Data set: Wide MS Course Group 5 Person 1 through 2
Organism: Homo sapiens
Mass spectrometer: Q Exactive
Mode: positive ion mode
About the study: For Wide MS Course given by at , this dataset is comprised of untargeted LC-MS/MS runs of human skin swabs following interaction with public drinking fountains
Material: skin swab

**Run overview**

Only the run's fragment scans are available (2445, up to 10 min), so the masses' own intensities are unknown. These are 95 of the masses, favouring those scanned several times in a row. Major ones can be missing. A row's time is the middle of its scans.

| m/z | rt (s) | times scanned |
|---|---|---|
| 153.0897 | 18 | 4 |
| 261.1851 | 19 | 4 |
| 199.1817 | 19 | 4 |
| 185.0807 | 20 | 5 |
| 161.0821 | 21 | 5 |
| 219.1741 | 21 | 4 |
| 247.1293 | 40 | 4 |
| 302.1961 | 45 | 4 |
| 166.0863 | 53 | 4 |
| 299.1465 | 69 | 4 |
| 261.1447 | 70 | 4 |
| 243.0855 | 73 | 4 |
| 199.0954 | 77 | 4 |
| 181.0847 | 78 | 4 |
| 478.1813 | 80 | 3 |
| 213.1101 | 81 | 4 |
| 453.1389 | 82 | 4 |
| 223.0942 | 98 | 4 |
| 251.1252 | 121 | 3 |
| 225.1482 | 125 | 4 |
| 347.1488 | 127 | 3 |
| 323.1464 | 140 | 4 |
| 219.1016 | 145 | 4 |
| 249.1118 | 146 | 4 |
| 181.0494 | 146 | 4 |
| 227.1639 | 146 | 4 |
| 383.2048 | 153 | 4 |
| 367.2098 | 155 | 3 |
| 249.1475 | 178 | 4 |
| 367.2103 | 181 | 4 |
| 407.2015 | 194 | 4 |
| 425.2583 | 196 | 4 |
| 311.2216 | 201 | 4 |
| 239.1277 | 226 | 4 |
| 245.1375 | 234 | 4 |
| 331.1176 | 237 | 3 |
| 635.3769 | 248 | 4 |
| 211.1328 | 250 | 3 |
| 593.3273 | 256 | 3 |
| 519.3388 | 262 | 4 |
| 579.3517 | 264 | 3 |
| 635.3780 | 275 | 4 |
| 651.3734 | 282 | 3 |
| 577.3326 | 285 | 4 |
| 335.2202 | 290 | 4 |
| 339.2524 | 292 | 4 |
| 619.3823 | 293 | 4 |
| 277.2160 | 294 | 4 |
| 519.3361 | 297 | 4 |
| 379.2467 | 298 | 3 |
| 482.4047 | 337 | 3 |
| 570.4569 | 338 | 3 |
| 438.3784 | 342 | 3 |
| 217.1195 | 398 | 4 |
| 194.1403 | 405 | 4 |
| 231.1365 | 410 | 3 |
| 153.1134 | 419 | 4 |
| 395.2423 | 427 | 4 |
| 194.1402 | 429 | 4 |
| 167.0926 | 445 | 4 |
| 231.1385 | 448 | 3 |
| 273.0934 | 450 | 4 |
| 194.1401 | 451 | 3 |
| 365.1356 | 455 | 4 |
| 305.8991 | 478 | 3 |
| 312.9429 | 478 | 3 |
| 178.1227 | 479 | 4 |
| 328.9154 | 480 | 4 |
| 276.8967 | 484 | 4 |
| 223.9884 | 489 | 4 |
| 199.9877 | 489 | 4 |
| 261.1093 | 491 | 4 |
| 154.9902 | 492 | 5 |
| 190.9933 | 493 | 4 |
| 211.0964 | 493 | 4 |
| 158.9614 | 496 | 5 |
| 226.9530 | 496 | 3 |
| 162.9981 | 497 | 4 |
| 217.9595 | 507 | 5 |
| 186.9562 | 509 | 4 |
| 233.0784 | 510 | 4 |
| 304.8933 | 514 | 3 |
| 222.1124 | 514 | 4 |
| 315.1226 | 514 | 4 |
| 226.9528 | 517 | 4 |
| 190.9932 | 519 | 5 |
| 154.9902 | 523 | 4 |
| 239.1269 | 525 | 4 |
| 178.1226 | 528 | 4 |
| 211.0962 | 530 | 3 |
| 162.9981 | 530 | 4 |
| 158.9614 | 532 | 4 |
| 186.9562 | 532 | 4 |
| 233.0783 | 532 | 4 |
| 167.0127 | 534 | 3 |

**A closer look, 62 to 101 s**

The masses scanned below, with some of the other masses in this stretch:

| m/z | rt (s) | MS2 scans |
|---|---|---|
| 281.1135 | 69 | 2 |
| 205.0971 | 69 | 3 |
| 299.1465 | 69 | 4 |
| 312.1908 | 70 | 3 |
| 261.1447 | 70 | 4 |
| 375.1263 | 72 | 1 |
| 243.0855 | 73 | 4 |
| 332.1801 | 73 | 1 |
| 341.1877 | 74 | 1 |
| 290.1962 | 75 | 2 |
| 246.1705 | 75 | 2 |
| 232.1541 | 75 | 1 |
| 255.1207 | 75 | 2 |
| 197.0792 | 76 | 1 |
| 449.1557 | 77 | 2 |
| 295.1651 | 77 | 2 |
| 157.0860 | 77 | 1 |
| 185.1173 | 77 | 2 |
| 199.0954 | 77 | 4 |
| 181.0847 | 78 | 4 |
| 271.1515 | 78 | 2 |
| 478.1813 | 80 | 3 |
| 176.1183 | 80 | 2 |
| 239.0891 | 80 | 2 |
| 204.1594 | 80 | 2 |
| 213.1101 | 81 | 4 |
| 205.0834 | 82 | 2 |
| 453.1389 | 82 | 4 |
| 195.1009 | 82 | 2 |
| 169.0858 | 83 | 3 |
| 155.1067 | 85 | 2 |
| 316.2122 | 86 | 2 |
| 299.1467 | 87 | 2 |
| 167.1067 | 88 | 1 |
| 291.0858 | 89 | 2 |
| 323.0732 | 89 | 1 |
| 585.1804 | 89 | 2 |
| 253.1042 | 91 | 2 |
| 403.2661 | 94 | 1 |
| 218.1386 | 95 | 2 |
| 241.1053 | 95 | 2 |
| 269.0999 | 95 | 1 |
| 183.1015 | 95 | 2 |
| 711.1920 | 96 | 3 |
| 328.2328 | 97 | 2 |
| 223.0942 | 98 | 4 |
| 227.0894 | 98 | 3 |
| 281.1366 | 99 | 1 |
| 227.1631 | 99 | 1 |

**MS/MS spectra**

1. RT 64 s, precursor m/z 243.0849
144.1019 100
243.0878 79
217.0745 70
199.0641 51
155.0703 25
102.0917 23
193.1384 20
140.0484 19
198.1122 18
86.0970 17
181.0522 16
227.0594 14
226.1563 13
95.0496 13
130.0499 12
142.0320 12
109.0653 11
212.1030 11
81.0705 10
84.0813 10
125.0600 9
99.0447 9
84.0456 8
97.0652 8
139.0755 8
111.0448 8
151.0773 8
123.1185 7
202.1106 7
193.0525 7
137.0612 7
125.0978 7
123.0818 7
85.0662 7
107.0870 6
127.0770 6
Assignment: By mass alone: 125.0600 C7H9O2+, 109.0653 C7H9O+, 99.0447 C5H7O2+, 97.0652 C6H9O+, 95.0496 C6H7O+, 84.0813 C5H10N+, 81.0705 C6H9+.

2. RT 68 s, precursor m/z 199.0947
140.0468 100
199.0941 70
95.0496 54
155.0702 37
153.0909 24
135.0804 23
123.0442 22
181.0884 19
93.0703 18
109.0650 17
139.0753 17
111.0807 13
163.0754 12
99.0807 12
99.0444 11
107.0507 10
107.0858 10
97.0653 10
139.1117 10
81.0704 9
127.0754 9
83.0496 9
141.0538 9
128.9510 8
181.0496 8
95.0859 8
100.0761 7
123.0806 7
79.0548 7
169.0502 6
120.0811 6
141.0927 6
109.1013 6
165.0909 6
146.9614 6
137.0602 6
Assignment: By mass alone: 135.0804 C9H11O+, 127.0754 C7H11O2+, 123.0442 C7H7O2+, 120.0811 C8H10N+, 109.1013 C8H13+, 99.0807 C6H11O+.

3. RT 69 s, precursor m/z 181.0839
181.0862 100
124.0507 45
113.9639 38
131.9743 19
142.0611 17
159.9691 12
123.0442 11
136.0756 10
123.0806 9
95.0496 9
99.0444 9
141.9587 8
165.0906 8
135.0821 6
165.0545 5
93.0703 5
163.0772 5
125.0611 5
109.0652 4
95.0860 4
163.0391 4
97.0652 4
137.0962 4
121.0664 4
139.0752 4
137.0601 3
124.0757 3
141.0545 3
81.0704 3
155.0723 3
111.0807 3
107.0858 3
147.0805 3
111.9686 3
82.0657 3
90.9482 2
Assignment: By mass alone: 142.0611 C5H8N3O2+, 124.0507 C5H6N3O+, 123.0442 C7H7O2+, 111.0807 C7H11O+, 109.0652 C7H9O+, 99.0444 C5H7O2+, 97.0652 C6H9O+, 95.0860 C7H11+, 81.0704 C6H9+.

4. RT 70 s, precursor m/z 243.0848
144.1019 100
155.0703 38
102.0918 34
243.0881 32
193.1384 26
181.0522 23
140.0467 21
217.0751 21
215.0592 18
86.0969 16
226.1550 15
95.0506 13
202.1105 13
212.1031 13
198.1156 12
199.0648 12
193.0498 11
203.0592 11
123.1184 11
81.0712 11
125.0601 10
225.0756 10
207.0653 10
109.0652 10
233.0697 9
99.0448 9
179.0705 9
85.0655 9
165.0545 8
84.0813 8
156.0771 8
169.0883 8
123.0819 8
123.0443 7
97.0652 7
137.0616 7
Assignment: By mass alone: 155.0703 C8H11O3+, 125.0601 C7H9O2+, 123.0443 C7H7O2+, 99.0448 C5H7O2+, 97.0652 C6H9O+, 85.0655 C5H9O+, 84.0813 C5H10N+.

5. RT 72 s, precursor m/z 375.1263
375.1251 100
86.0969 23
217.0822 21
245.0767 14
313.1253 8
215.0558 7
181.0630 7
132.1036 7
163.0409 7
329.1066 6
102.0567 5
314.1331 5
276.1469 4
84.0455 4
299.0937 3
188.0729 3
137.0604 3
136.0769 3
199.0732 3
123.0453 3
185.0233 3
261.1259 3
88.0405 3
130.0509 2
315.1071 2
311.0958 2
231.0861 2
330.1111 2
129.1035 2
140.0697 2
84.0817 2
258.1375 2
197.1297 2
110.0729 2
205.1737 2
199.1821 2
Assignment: By mass alone: 137.0604 C8H9O2+, 86.0969 C5H12N+. Possible markers: 86.0969 (leucine or isoleucine immonium).

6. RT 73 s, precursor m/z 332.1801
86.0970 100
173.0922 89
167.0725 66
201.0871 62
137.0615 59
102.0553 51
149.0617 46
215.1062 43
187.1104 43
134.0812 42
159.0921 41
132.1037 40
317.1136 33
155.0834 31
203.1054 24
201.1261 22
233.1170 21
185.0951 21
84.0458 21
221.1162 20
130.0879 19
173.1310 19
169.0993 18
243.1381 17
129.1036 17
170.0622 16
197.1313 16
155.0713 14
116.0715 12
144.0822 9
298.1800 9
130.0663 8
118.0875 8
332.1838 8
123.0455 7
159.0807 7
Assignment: Tentative composition C14H26N3O6+.
Annotated peaks: 332.1838 = precursor | 233.1170 = C12H15N3O2+• | 221.1162 = C11H15N3O2+• | 215.1062 = C12H13N3O+• | 203.1054 = C11H13N3O+• | 201.1261 = C12H15N3+• | 201.0871 = C8H13N2O4+ | 187.1104 = C11H13N3+• | 185.0951 = C11H11N3+• | 173.0922 = C7H13N2O3+ | 167.0725 = C12H9N+• | 159.0921 = C10H11N2+ | 159.0807 = C11H11O+ | 155.0713 = C8H11O3+ | 134.0812 = C5H12NO3+ | 116.0715 = C5H10NO2+ | 102.0553 = C4H8NO2+ | 86.0970 = C5H12N+

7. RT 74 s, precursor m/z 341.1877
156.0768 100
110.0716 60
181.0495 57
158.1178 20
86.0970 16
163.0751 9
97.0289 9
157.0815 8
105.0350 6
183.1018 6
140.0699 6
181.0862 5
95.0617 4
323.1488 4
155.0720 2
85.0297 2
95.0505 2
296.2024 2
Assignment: By mass alone: 158.1178 C8H16NO2+, 97.0289 C5H5O2+, 86.0970 C5H12N+. Possible markers: 86.0970 (leucine or isoleucine immonium).

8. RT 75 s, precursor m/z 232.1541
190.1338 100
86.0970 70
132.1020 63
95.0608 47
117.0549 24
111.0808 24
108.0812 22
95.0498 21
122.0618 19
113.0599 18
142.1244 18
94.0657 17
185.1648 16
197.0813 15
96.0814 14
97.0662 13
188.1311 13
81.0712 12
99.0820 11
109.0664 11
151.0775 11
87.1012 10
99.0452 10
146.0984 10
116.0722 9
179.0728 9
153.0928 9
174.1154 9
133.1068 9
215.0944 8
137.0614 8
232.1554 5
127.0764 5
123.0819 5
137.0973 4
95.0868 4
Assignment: Tentative composition C11H22NO4+.

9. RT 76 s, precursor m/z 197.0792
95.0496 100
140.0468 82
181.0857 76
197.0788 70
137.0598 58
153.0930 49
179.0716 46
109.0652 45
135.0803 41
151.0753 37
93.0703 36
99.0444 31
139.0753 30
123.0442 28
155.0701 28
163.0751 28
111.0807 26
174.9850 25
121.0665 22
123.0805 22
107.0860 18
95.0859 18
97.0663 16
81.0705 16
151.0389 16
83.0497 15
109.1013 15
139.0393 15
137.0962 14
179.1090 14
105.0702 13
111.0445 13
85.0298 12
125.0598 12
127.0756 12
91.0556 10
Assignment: Tentative composition C8H14NaO4+. The call may need more than this one scan.
Annotated peaks: 197.0788 = precursor | 155.0701 = C8H11O3+ | 139.0753 = C8H11O2+ | 137.0598 = C8H9O2+ | 127.0756 = C7H11O2+ loss of CH3NaO2 | 125.0598 = C7H9O2+ | 123.0442 = C7H7O2+ | 111.0807 = C7H11O+ loss of CH3NaO3 | 111.0445 = C6H7O2+ | 109.0652 = C7H9O+ | 105.0702 = C8H9+ | 99.0444 = C5H7O2+ loss of C3H7NaO2 | 95.0859 = C7H11+ | 95.0496 = C6H7O+ | 93.0703 = C7H9+ | 83.0497 = C5H7O+ | 81.0705 = C6H9+

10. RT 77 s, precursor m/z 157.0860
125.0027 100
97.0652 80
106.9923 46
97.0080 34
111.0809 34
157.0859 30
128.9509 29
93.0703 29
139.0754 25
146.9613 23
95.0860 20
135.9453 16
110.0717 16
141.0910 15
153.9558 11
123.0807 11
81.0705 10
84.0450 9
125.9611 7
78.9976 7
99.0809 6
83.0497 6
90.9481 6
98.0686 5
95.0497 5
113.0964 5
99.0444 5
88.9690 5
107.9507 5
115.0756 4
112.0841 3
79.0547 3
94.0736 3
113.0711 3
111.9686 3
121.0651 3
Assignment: Ion C8H13O3+, likely [M+H]+ of C8H12O3; structure open. Much of the strong signal is not assigned to this ion.

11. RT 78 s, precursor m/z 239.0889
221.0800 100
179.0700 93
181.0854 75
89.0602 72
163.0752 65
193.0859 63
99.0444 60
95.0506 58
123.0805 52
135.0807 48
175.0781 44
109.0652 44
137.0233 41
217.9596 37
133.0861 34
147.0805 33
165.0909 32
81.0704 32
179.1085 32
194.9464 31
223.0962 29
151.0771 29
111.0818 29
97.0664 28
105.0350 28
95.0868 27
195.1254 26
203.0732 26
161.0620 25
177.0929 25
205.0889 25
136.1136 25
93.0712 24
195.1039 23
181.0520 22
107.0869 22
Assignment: Tentative composition C12H15O5+.

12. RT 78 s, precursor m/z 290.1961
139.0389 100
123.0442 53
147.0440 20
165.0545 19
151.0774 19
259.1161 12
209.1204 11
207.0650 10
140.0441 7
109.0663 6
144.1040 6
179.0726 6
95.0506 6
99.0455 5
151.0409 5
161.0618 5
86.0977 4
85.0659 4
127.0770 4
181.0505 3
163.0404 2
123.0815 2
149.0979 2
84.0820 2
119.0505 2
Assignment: Tentative composition C14H28NO5+. The call may need more than this one scan.
Annotated peaks: 147.0440 = C9H7O2+ | 139.0389 = C7H7O3+ | 123.0442 = C7H7O2+

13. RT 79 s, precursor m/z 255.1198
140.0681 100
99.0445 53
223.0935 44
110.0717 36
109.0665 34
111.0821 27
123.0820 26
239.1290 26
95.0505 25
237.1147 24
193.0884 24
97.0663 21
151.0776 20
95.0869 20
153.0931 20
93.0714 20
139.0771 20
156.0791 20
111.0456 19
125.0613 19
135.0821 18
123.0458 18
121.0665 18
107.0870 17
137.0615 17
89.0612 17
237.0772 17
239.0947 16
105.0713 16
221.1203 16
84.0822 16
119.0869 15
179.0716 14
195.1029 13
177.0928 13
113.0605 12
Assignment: Mass differences fit CH4O to 223.0935. By mass alone: 113.0605 C6H9O2+, 99.0445 C5H7O2+.

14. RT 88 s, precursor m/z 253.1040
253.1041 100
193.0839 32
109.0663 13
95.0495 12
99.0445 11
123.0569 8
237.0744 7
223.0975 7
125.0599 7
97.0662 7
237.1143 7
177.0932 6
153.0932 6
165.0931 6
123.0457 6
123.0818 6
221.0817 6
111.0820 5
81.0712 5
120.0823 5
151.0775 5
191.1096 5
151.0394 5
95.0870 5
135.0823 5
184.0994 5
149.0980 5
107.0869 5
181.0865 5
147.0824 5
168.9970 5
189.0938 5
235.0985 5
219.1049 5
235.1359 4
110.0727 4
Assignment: Mass differences fit C2H4O2 to 193.0839. By mass alone: 125.0599 C7H9O2+, 99.0445 C5H7O2+, 95.0495 C6H7O+.

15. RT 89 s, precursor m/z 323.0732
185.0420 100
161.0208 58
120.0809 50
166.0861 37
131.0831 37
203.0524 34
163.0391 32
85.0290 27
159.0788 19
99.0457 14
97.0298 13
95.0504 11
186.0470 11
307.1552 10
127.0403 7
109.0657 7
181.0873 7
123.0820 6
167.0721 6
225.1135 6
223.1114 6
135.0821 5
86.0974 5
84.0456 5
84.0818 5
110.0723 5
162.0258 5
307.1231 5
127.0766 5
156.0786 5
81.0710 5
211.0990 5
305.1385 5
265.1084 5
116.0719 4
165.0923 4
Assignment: Mass differences fit C6H10O5 to 161.0208. By mass alone: 120.0809 C8H10N+, 85.0290 C4H5O2+. Possible markers: 120.0809 (phenylalanine immonium).

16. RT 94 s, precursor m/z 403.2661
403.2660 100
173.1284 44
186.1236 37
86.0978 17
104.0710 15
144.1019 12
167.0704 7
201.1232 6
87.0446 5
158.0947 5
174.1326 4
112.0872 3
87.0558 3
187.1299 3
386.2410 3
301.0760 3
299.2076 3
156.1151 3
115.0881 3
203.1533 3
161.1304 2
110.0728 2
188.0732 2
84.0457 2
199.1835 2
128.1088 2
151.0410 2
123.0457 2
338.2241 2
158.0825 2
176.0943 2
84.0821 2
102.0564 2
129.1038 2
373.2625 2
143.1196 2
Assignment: By mass alone: 144.1019 C7H14NO2+, 104.0710 C4H10NO2+, 87.0558 C3H7N2O+, 87.0446 C4H7O2+.

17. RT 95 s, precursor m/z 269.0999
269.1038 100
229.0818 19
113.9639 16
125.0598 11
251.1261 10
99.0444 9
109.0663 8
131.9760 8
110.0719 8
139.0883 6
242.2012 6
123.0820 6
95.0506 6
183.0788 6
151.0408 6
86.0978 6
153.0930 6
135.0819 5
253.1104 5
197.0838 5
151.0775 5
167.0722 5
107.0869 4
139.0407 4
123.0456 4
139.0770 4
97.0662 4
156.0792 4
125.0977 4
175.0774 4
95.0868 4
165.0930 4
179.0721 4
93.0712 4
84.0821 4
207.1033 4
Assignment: By mass alone: 125.0598 C7H9O2+, 99.0444 C5H7O2+.

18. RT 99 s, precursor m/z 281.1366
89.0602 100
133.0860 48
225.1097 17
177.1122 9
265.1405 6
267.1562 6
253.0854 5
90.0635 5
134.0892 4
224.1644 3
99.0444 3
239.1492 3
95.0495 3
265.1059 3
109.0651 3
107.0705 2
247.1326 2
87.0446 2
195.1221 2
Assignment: By mass alone: 133.0860 C6H13O3+, 89.0602 C4H9O2+. Possible markers: 133.0860 (polyethylene glycol unit), 89.0602 (polyethylene glycol unit). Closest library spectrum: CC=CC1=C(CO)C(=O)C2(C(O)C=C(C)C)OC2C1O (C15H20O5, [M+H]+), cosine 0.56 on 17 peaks; too weak to name it.

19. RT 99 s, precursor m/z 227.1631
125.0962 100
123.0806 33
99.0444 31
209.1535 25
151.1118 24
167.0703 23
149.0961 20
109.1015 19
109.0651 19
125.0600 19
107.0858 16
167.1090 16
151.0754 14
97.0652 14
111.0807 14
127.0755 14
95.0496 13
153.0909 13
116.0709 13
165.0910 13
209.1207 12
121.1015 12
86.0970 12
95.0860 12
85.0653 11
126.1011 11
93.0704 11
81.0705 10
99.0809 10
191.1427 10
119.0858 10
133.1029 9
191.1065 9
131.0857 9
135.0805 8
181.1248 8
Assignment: Mass differences fit H2O to 209.1535. By mass alone: 151.1118 C10H15O+, 127.0755 C7H11O2+, 125.0600 C7H9O2+, 121.1015 C9H13+, 111.0807 C7H11O+, 109.1015 C8H13+, 109.0651 C7H9O+, 107.0858 C8H11+, 99.0809 C6H11O+, 99.0444 C5H7O2+, 97.0652 C6H9O+, 95.0860 C7H11+, 95.0496 C6H7O+, 93.0704 C7H9+, 85.0653 C5H9O+, 81.0705 C6H9+.

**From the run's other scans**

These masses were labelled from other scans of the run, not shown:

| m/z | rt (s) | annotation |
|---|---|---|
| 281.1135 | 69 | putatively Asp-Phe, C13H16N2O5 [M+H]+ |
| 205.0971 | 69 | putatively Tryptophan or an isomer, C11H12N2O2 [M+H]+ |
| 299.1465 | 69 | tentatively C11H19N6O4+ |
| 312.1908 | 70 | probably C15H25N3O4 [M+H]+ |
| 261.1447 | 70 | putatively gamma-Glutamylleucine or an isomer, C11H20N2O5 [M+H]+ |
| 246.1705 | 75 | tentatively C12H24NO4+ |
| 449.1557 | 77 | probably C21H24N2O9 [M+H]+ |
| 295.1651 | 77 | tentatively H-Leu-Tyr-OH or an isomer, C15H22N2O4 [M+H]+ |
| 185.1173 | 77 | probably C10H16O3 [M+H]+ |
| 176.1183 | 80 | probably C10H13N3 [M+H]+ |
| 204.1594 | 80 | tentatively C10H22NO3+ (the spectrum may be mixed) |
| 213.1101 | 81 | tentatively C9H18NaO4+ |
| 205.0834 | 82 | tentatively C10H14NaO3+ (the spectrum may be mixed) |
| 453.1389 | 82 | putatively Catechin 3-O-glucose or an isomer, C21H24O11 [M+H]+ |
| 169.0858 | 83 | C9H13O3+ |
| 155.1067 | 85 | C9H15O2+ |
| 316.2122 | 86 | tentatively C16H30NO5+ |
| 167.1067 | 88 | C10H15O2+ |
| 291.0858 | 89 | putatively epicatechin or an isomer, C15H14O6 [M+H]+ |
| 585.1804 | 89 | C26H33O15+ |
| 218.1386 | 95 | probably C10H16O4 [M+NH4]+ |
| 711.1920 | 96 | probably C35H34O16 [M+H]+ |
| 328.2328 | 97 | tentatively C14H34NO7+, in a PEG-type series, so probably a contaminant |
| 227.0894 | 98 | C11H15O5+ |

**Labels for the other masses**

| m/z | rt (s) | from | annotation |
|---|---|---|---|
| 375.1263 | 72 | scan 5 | unknown |
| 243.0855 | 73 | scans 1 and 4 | unknown |
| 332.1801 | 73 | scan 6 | tentatively C14H26N3O6+ |
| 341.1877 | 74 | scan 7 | unknown |
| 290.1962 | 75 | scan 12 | tentatively C14H28NO5+ |
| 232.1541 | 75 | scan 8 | tentatively C11H22NO4+ |
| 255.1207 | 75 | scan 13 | unknown |
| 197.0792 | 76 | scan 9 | tentatively C8H14NaO4+ |
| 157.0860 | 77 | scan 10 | probably C8H12O3 [M+H]+ (the spectrum may be mixed) |
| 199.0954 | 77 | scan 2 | unknown |
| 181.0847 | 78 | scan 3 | unknown |
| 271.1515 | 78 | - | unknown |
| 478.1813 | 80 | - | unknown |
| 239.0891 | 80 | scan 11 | tentatively C12H15O5+ |
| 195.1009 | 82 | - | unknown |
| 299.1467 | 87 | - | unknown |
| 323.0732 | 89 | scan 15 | unknown |
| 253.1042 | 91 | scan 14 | unknown |
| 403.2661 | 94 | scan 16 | unknown |
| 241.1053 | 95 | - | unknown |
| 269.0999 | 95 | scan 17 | unknown |
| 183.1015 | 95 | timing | probably [M+H-H2O]+ of the molecule that gives 218.1386 (C10H16O4) |
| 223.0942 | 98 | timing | probably [M+Na]+ of the molecule that gives 218.1386 (C10H16O4) |
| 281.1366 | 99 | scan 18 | unknown |
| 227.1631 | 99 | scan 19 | unknown |

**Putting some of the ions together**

- At 95 s, 3 masses probably come from one molecule, C10H16O4: 218.1386 [M+NH4]+, 223.0942 [M+Na]+ and 183.1015 [M+H-H2O]+.